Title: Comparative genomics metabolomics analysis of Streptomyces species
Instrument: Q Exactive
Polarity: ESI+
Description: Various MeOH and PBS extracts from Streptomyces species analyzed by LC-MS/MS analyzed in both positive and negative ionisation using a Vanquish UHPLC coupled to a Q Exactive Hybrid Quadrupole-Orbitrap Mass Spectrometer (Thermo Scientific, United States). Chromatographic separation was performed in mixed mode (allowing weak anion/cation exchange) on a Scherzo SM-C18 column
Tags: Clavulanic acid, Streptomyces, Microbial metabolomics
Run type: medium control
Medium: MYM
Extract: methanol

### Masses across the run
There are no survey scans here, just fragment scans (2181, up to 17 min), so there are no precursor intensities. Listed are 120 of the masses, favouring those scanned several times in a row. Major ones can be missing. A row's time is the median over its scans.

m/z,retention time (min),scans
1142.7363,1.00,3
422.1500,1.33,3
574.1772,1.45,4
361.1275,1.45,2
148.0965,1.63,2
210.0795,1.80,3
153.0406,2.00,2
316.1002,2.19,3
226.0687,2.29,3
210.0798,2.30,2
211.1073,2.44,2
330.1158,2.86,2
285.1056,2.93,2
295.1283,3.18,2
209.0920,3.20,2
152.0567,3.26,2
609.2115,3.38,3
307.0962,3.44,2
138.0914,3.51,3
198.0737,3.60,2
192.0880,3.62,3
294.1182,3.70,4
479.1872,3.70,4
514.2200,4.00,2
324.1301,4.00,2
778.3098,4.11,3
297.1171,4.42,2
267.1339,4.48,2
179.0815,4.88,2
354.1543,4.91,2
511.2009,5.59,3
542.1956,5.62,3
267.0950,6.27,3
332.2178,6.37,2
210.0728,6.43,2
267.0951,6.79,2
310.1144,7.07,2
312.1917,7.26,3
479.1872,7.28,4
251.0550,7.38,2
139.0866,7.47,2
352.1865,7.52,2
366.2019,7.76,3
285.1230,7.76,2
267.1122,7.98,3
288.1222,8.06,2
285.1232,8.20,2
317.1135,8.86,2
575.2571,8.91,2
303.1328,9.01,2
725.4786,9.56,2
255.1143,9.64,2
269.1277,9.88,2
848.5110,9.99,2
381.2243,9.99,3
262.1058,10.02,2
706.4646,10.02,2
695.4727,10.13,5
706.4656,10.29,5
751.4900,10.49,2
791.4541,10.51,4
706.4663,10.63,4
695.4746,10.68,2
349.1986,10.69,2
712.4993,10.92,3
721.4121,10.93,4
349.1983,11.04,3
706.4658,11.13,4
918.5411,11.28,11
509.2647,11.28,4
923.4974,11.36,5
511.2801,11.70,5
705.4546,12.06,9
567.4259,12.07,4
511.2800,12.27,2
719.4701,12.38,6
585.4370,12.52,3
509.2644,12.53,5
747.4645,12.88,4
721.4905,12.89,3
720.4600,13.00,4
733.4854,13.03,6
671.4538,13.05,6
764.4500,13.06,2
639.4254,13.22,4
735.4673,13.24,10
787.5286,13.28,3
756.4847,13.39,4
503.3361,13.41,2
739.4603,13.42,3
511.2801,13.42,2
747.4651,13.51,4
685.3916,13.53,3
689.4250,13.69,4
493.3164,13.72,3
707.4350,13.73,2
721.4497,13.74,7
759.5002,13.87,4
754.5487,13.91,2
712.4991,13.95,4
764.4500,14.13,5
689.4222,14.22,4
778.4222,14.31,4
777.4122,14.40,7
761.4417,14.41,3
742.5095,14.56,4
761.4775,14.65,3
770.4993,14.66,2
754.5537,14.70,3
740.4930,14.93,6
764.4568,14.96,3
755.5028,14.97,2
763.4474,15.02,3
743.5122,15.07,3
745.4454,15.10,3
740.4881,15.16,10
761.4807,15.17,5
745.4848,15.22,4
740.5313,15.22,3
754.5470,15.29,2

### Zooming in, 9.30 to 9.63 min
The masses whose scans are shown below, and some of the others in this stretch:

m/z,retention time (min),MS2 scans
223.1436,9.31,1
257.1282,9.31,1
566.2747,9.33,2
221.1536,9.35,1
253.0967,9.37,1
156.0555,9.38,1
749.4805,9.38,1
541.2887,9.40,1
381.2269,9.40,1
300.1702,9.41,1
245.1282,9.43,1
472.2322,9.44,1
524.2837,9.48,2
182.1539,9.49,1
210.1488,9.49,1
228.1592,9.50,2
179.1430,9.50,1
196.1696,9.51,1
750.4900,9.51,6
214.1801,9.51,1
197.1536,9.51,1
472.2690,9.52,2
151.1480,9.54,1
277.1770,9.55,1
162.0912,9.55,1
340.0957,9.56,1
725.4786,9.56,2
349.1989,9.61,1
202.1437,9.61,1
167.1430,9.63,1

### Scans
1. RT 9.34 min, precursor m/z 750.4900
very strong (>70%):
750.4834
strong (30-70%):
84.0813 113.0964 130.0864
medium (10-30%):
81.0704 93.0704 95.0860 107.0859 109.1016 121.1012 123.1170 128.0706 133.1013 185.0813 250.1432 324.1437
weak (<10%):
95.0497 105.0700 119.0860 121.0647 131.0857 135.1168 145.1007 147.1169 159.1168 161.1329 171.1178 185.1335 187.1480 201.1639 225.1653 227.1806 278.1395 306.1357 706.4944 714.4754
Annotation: Small ions: 161.1329 C12H17+, 159.1168 C12H15+, 147.1169 C11H15+, 135.1168 C10H15+, 133.1013 C10H13+, 131.0857 C10H11+, 130.0864 C6H12NO2+, 128.0706 C6H10NO2+, 123.1170 C9H15+, 121.1012 C9H13+, 121.0647 C8H9O+, 119.0860 C9H11+, 113.0964 C7H13O+, 109.1016 C8H13+, 107.0859 C8H11+, 105.0700 C8H9+, 95.0860 C7H11+, 95.0497 C6H7O+, 93.0704 C7H9+, 84.0813 C5H10N+, 81.0704 C6H9+. Possible markers: 84.0813 (lysine or pipecolate immonium). Ranked ion formulas (unconfirmed): C40H68N3O10+ 0.10.

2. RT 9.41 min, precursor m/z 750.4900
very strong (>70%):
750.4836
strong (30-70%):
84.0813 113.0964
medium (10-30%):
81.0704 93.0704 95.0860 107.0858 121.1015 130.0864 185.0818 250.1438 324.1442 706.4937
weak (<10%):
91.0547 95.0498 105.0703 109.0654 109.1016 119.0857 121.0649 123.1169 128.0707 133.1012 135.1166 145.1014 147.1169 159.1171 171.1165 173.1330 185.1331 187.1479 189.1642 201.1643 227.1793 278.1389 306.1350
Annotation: Ranked ion formulas (unconfirmed): C38H73NO11P+ 0.62. If right, neutral C38H72NO11P, [M+H]+. Assuming C38H73NO11P+: peaks explained: 324.1442 C16H22NO6+, 306.1350 C16H20NO5+, 278.1389 C15H20NO4+, 250.1438 C14H20NO3+, 227.1793 C17H23+, 201.1643 C15H21+, 189.1642 C14H21+, 187.1479 C14H19+, 185.1331 C14H17+, 185.0818 C9H13O4+, 173.1330 C13H17+, 171.1165 C13H15+, 159.1171 C12H15+, 147.1169 C11H15+, 145.1014 C11H13+, 135.1166 C10H15+, 133.1012 C10H13+, 130.0864 C6H12NO2+, 128.0707 C6H10NO2+, 123.1169 C9H15+, 121.1015 C9H13+, 121.0649 C8H9O+, 119.0857 C9H11+, 113.0964 C7H13O+, 109.1016 C8H13+, 109.0654 C7H9O+, 107.0858 C8H11+, 105.0703 C8H9+, 95.0860 C7H11+, 95.0498 C6H7O+, 93.0704 C7H9+, 91.0547 C7H7+, 84.0813 C5H10N+, 81.0704 C6H9+.

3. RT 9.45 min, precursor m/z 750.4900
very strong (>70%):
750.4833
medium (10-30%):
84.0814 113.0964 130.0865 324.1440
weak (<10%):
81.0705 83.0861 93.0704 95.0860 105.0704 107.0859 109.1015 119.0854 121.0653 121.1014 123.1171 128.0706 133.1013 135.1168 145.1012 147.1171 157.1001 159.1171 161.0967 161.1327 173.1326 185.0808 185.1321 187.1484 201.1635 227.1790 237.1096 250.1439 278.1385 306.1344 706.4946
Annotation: Small ions: 173.1326 C13H17+, 161.1327 C12H17+, 159.1171 C12H15+, 147.1171 C11H15+, 145.1012 C11H13+, 135.1168 C10H15+, 133.1013 C10H13+, 130.0865 C6H12NO2+, 128.0706 C6H10NO2+, 123.1171 C9H15+, 121.1014 C9H13+, 121.0653 C8H9O+, 119.0854 C9H11+, 113.0964 C7H13O+, 109.1015 C8H13+, 107.0859 C8H11+, 105.0704 C8H9+, 95.0860 C7H11+, 93.0704 C7H9+, 84.0814 C5H10N+, 83.0861 C6H11+, 81.0705 C6H9+. Possible markers: 84.0814 (lysine or pipecolate immonium). Ranked ion formulas (unconfirmed): C40H68N3O10+ 0.20.

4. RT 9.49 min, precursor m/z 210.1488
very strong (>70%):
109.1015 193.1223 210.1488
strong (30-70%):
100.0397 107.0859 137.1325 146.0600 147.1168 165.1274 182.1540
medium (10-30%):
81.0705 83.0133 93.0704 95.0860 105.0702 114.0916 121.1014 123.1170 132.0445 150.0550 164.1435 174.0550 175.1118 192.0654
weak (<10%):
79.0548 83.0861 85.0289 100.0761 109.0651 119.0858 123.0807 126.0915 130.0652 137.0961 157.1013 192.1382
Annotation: Ion formula C12H20NO2+; adduct and structure open.
Peak formulas, by exact mass:
  m/z 79.0548 C6H7+
  m/z 81.0705 C6H9+
  m/z 83.0133 C4H3O2+
  m/z 83.0861 C6H11+
  m/z 85.0289 C4H5O2+
  m/z 93.0704 C7H9+
  m/z 95.0860 C7H11+
  m/z 100.0397 C4H6NO2+
  m/z 100.0761 C5H10NO+
  m/z 105.0702 C8H9+
  m/z 107.0859 C8H11+
  m/z 109.0651 C7H9O+
  m/z 109.1015 C8H13+
  m/z 114.0916 C6H12NO+ loss of C6H8O
  m/z 119.0858 C9H11+ loss of C3H9NO2
  m/z 121.1014 C9H13+ loss of C3H7NO2
  m/z 123.0807 C8H11O+ loss of C4H9NO
  m/z 123.1170 C9H15+ loss of C3H5NO2
  m/z 126.0915 C7H12NO+ loss of C5H8O
  m/z 130.0652 C9H8N+
  m/z 137.0961 C9H13O+ loss of C3H7NO
  m/z 137.1325 C10H17+ loss of C2H3NO2
  m/z 147.1168 C11H15+ loss of CH5NO2
  m/z 157.1013 C12H13+ loss of 2 H2O + NH3
  m/z 164.1435 C11H18N+ loss of CH2O2
  m/z 165.1274 C11H17O+ loss of CH3NO
  m/z 175.1118 C12H15O+ loss of H2O + NH3
  m/z 182.1540 C11H20NO+ loss of CO
  m/z 192.1382 C12H18NO+ loss of H2O
  m/z 193.1223 C12H17O2+ loss of NH3
  m/z 210.1488 C12H20NO2+ precursor

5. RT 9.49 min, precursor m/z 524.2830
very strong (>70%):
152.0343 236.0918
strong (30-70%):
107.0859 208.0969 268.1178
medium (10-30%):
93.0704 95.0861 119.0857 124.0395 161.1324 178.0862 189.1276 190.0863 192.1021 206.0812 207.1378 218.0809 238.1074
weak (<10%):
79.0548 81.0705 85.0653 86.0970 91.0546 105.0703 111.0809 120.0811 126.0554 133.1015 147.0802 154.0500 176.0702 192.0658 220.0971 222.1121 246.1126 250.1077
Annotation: Best ion formula, uncertain: C27H42NO9+. This scan alone may not settle the call.
Peak formulas, by exact mass:
  m/z 79.0548 C6H7+
  m/z 81.0705 C6H9+
  m/z 85.0653 C5H9O+
  m/z 86.0970 C5H12N+
  m/z 91.0546 C7H7+
  m/z 93.0704 C7H9+
  m/z 95.0861 C7H11+
  m/z 105.0703 C8H9+
  m/z 107.0859 C8H11+
  m/z 111.0809 C7H11O+
  m/z 119.0857 C9H11+
  m/z 120.0811 C8H10N+
  m/z 124.0395 C6H6NO2+
  m/z 126.0554 C6H8NO2+
  m/z 133.1015 C10H13+
  m/z 147.0802 C10H11O+
  m/z 152.0343 C7H6NO3+
  m/z 154.0500 C7H8NO3+
  m/z 161.1324 C12H17+
  m/z 176.0702 C10H10NO2+
  m/z 178.0862 C10H12NO2+
  m/z 189.1276 C13H17O+
  m/z 190.0863 C11H12NO2+
  m/z 192.0658 C10H10NO3+
  m/z 192.1021 C11H14NO2+
  m/z 206.0812 C11H12NO3+
  m/z 207.1378 C13H19O2+
  m/z 208.0969 C11H14NO3+
  m/z 218.0809 C12H12NO3+
  m/z 220.0971 C12H14NO3+
  m/z 222.1121 C12H16NO3+
  m/z 236.0918 C12H14NO4+
  m/z 238.1074 C12H16NO4+
  m/z 246.1126 C14H16NO3+
  m/z 250.1077 C13H16NO4+
  m/z 268.1178 C13H18NO5+

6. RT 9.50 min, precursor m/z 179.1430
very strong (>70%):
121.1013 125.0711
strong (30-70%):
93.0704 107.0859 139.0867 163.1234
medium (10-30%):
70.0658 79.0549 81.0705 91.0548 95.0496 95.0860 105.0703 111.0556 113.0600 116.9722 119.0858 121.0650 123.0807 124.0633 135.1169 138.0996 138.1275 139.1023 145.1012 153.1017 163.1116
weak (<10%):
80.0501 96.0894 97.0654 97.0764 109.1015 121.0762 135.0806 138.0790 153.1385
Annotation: Losses from the precursor: C4H8 to 123.0807. Small ions: 163.1234 C10H15N2+, 163.1116 C11H15O+, 138.1275 C9H16N+, 135.1169 C10H15+, 135.0806 C9H11O+, 123.0807 C8H11O+, 121.1013 C9H13+, 121.0762 C7H9N2+, 121.0650 C8H9O+, 119.0858 C9H11+, 109.1015 C8H13+, 107.0859 C8H11+, 105.0703 C8H9+, 97.0654 C6H9O+, 95.0860 C7H11+, 95.0496 C6H7O+, 93.0704 C7H9+, 91.0548 C7H7+, 81.0705 C6H9+, 79.0549 C6H7+.

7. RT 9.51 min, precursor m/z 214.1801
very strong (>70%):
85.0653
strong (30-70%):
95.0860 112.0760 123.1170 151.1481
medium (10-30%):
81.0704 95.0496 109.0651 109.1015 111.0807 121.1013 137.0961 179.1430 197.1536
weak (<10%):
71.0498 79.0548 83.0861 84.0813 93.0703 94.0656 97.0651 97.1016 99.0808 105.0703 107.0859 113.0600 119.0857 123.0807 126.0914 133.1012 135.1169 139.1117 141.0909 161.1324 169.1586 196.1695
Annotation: Ion formula C12H24NO2+; adduct and structure open.
Peak formulas, by exact mass:
  m/z 81.0704 C6H9+
  m/z 83.0861 C6H11+
  m/z 84.0813 C5H10N+
  m/z 85.0653 C5H9O+
  m/z 94.0656 C6H8N+
  m/z 95.0496 C6H7O+
  m/z 95.0860 C7H11+
  m/z 109.0651 C7H9O+
  m/z 109.1015 C8H13+
  m/z 111.0807 C7H11O+
  m/z 112.0760 C6H10NO+
  m/z 113.0600 C6H9O2+
  m/z 119.0857 C9H11+
  m/z 121.1013 C9H13+
  m/z 123.1170 C9H15+ loss of C3H9NO2
  m/z 137.0961 C9H13O+
  m/z 139.1117 C9H15O+ loss of C3H9NO
  m/z 151.1481 C11H19+ loss of CH5NO2
  m/z 161.1324 C12H17+ loss of 2 H2O + NH3
  m/z 169.1586 C11H21O+ loss of CH3NO
  m/z 179.1430 C12H19O+ loss of H2O + NH3
  m/z 196.1695 C12H22NO+ loss of H2O
  m/z 197.1536 C12H21O2+ loss of NH3

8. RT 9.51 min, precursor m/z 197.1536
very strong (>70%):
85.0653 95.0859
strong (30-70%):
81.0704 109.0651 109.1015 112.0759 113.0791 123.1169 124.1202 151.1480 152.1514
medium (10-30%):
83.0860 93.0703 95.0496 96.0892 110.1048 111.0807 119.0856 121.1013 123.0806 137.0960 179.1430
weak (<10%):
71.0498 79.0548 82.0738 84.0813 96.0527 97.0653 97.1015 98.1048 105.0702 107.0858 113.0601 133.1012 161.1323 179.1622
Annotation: Ion formula C12H21O2+; adduct and structure open.
Peak formulas, by exact mass:
  m/z 71.0498 C4H7O+
  m/z 79.0548 C6H7+
  m/z 81.0704 C6H9+
  m/z 83.0860 C6H11+
  m/z 85.0653 C5H9O+
  m/z 93.0703 C7H9+
  m/z 95.0496 C6H7O+
  m/z 95.0859 C7H11+
  m/z 97.0653 C6H9O+
  m/z 97.1015 C7H13+
  m/z 105.0702 C8H9+
  m/z 107.0858 C8H11+ loss of C4H10O2
  m/z 109.0651 C7H9O+ loss of C5H12O
  m/z 109.1015 C8H13+ loss of C4H8O2
  m/z 111.0807 C7H11O+ loss of C5H10O
  m/z 113.0601 C6H9O2+ loss of C6H12
  m/z 119.0856 C9H11+
  m/z 121.1013 C9H13+ loss of C3H8O2
  m/z 123.0806 C8H11O+ loss of C4H10O
  m/z 123.1169 C9H15+ loss of C3H6O2
  m/z 133.1012 C10H13+
  m/z 137.0960 C9H13O+ loss of C3H8O
  m/z 151.1480 C11H19+ loss of CH2O2
  m/z 161.1323 C12H17+ loss of 2 H2O
  m/z 179.1430 C12H19O+ loss of H2O

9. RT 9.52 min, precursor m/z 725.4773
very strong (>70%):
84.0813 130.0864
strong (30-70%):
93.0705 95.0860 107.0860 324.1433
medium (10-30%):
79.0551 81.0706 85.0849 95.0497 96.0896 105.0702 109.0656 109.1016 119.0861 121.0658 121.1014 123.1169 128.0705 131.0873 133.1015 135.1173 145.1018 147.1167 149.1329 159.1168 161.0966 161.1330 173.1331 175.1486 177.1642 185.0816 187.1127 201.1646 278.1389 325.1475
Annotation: Small ions: 173.1331 C13H17+, 161.1330 C12H17+, 159.1168 C12H15+, 149.1329 C11H17+, 147.1167 C11H15+, 145.1018 C11H13+, 135.1173 C10H15+, 133.1015 C10H13+, 130.0864 C6H12NO2+, 128.0705 C6H10NO2+, 123.1169 C9H15+, 121.1014 C9H13+, 119.0861 C9H11+, 109.1016 C8H13+, 107.0860 C8H11+, 105.0702 C8H9+, 95.0860 C7H11+, 95.0497 C6H7O+, 93.0705 C7H9+, 84.0813 C5H10N+. Possible markers: 84.0813 (lysine or pipecolate immonium).

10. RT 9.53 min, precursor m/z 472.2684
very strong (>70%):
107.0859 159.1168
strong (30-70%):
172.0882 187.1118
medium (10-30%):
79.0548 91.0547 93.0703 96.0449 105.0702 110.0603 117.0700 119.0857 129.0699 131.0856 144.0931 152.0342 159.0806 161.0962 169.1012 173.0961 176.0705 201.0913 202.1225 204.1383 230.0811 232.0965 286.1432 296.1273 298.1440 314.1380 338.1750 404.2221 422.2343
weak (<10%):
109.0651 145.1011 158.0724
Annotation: Ion formula C27H38NO6+; adduct and structure open.
Peak formulas, by exact mass:
  m/z 79.0548 C6H7+
  m/z 91.0547 C7H7+
  m/z 93.0703 C7H9+
  m/z 96.0449 C5H6NO+
  m/z 105.0702 C8H9+
  m/z 107.0859 C8H11+
  m/z 109.0651 C7H9O+
  m/z 110.0603 C6H8NO+
  m/z 117.0700 C9H9+
  m/z 119.0857 C9H11+
  m/z 129.0699 C10H9+
  m/z 131.0856 C10H11+
  m/z 144.0931 C11H12+•
  m/z 145.1011 C11H13+
  m/z 152.0342 C7H6NO3+
  m/z 159.0806 C11H11O+
  m/z 159.1168 C12H15+
  m/z 161.0962 C11H13O+
  m/z 169.1012 C13H13+
  m/z 172.0882 C12H12O+•
  m/z 173.0961 C12H13O+
  m/z 176.0705 C10H10NO2+
  m/z 187.1118 C13H15O+
  m/z 201.0913 C13H13O2+
  m/z 202.1225 C13H16NO+
  m/z 204.1383 C13H18NO+
  m/z 230.0811 C13H12NO3+
  m/z 232.0965 C13H14NO3+
  m/z 298.1440 C18H20NO3+
  m/z 338.1750 C21H24NO3+
  m/z 404.2221 C26H30NO3+
  m/z 422.2343 C26H32NO4+

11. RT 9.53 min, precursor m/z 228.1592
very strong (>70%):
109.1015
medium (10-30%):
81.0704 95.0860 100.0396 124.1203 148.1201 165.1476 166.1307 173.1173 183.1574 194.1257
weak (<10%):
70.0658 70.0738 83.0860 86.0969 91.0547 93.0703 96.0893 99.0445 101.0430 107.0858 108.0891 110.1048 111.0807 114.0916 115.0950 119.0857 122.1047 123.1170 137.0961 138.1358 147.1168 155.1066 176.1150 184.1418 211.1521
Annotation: Best ion formula, uncertain: C12H22NO3+.
Peak formulas, by exact mass:
  m/z 70.0658 C4H8N+
  m/z 81.0704 C6H9+
  m/z 83.0860 C6H11+
  m/z 86.0969 C5H12N+
  m/z 91.0547 C7H7+
  m/z 93.0703 C7H9+
  m/z 95.0860 C7H11+
  m/z 99.0445 C5H7O2+
  m/z 100.0396 C4H6NO2+
  m/z 107.0858 C8H11+
  m/z 109.1015 C8H13+
  m/z 111.0807 C7H11O+
  m/z 114.0916 C6H12NO+
  m/z 119.0857 C9H11+
  m/z 123.1170 C9H15+
  m/z 137.0961 C9H13O+ loss of C3H9NO2
  m/z 155.1066 C9H15O2+ loss of C3H7NO
  m/z 173.1173 C9H17O3+ loss of C3H5N

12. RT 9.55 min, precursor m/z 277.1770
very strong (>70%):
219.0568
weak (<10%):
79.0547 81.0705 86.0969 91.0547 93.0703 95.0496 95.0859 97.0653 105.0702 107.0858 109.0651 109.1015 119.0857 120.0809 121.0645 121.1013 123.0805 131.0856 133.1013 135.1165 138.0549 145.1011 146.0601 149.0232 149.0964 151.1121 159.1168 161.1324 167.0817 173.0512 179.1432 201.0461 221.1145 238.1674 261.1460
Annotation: Best ion formula, uncertain: C15H26NaO3+. Much of the strong signal is not assigned to this ion.

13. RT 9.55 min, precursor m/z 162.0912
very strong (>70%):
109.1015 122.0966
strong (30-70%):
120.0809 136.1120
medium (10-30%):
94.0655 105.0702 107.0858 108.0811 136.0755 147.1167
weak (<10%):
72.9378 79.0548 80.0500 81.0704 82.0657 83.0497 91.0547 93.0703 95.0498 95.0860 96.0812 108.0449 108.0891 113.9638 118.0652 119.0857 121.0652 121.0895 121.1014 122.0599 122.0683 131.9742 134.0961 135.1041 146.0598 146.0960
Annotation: Best ion formula, uncertain: C10H12NO+.
Peak formulas, by exact mass:
  m/z 79.0548 C6H7+ loss of C4H5NO
  m/z 80.0500 C5H6N+ loss of C5H6O
  m/z 81.0704 C6H9+ loss of C4H3NO
  m/z 82.0657 C5H8N+ loss of C5H4O
  m/z 83.0497 C5H7O+ loss of C5H5N
  m/z 91.0547 C7H7+ loss of C3H5NO
  m/z 93.0703 C7H9+ loss of C3H3NO
  m/z 94.0655 C6H8N+ loss of C4H4O
  m/z 96.0812 C6H10N+ loss of C4H2O
  m/z 105.0702 C8H9+ loss of C2H3NO
  m/z 107.0858 C8H11+ loss of C2HNO
  m/z 108.0811 C7H10N+ loss of C3H2O
  m/z 118.0652 C8H8N+ loss of C2H4O
  m/z 119.0857 C9H11+ loss of HNCO
  m/z 120.0809 C8H10N+ loss of C2H2O
  m/z 136.0755 C8H10NO+ loss of C2H2
  m/z 146.0598 C9H8NO+ loss of CH4

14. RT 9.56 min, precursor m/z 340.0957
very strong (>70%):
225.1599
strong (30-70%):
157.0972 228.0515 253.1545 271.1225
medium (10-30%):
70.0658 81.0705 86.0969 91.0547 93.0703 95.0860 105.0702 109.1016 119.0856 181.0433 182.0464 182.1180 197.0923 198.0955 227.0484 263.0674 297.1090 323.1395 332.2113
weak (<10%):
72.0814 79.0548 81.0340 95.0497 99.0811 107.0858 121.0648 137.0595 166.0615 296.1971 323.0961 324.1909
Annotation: Small ions: 157.0972 C7H13N2O2+, 121.0648 C8H9O+, 119.0856 C9H11+, 109.1016 C8H13+, 107.0858 C8H11+, 105.0702 C8H9+, 99.0811 C6H11O+, 95.0860 C7H11+, 95.0497 C6H7O+, 93.0703 C7H9+, 91.0547 C7H7+, 86.0969 C5H12N+, 81.0705 C6H9+, 81.0340 C5H5O+, 79.0548 C6H7+, 72.0814 C4H10N+. Possible markers: 86.0969 (leucine or isoleucine immonium).

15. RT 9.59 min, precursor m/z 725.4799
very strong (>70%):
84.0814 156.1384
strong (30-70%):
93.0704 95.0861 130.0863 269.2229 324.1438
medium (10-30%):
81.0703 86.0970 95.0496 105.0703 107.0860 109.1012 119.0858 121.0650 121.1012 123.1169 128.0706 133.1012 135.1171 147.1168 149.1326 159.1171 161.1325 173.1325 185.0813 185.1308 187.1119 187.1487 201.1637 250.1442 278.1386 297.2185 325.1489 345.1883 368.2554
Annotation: Small ions: 173.1325 C13H17+, 161.1325 C12H17+, 159.1171 C12H15+, 156.1384 C9H18NO+, 149.1326 C11H17+, 147.1168 C11H15+, 135.1171 C10H15+, 133.1012 C10H13+, 130.0863 C6H12NO2+, 128.0706 C6H10NO2+, 123.1169 C9H15+, 121.1012 C9H13+, 121.0650 C8H9O+, 119.0858 C9H11+, 109.1012 C8H13+, 107.0860 C8H11+, 105.0703 C8H9+, 95.0861 C7H11+, 95.0496 C6H7O+, 93.0704 C7H9+, 86.0970 C5H12N+, 84.0814 C5H10N+, 81.0703 C6H9+. Possible markers: 86.0970 (leucine or isoleucine immonium), 84.0814 (lysine or pipecolate immonium). Ranked ion formulas (unconfirmed): C35H69N2O13+ 0.11.

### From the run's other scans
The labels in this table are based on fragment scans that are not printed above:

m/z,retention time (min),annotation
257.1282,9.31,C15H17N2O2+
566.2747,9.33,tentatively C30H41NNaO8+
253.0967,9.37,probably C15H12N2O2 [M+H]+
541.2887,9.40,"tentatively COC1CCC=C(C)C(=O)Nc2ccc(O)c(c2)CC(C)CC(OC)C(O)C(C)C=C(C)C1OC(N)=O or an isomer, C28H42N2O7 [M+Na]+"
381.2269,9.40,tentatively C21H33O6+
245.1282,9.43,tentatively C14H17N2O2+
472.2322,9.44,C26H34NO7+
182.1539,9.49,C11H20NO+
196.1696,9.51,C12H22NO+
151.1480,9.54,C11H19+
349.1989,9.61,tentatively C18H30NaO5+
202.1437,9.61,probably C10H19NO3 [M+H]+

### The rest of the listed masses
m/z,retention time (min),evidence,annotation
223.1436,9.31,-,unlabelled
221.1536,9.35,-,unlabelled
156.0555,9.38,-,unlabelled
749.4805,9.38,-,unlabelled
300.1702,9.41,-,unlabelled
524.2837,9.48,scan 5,tentatively C27H42NO9+
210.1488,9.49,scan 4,C12H20NO2+
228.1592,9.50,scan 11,tentatively C12H22NO3+
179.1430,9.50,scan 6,unlabelled
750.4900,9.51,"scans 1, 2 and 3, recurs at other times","unlabelled (perhaps background, or a peak's tail)"
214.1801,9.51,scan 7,C12H24NO2+
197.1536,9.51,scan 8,C12H21O2+
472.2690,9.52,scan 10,C27H38NO6+
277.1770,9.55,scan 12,tentatively C15H26NaO3+ (the spectrum may be mixed)
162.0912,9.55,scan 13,tentatively C10H12NO+
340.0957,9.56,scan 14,unlabelled
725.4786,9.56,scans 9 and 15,unlabelled
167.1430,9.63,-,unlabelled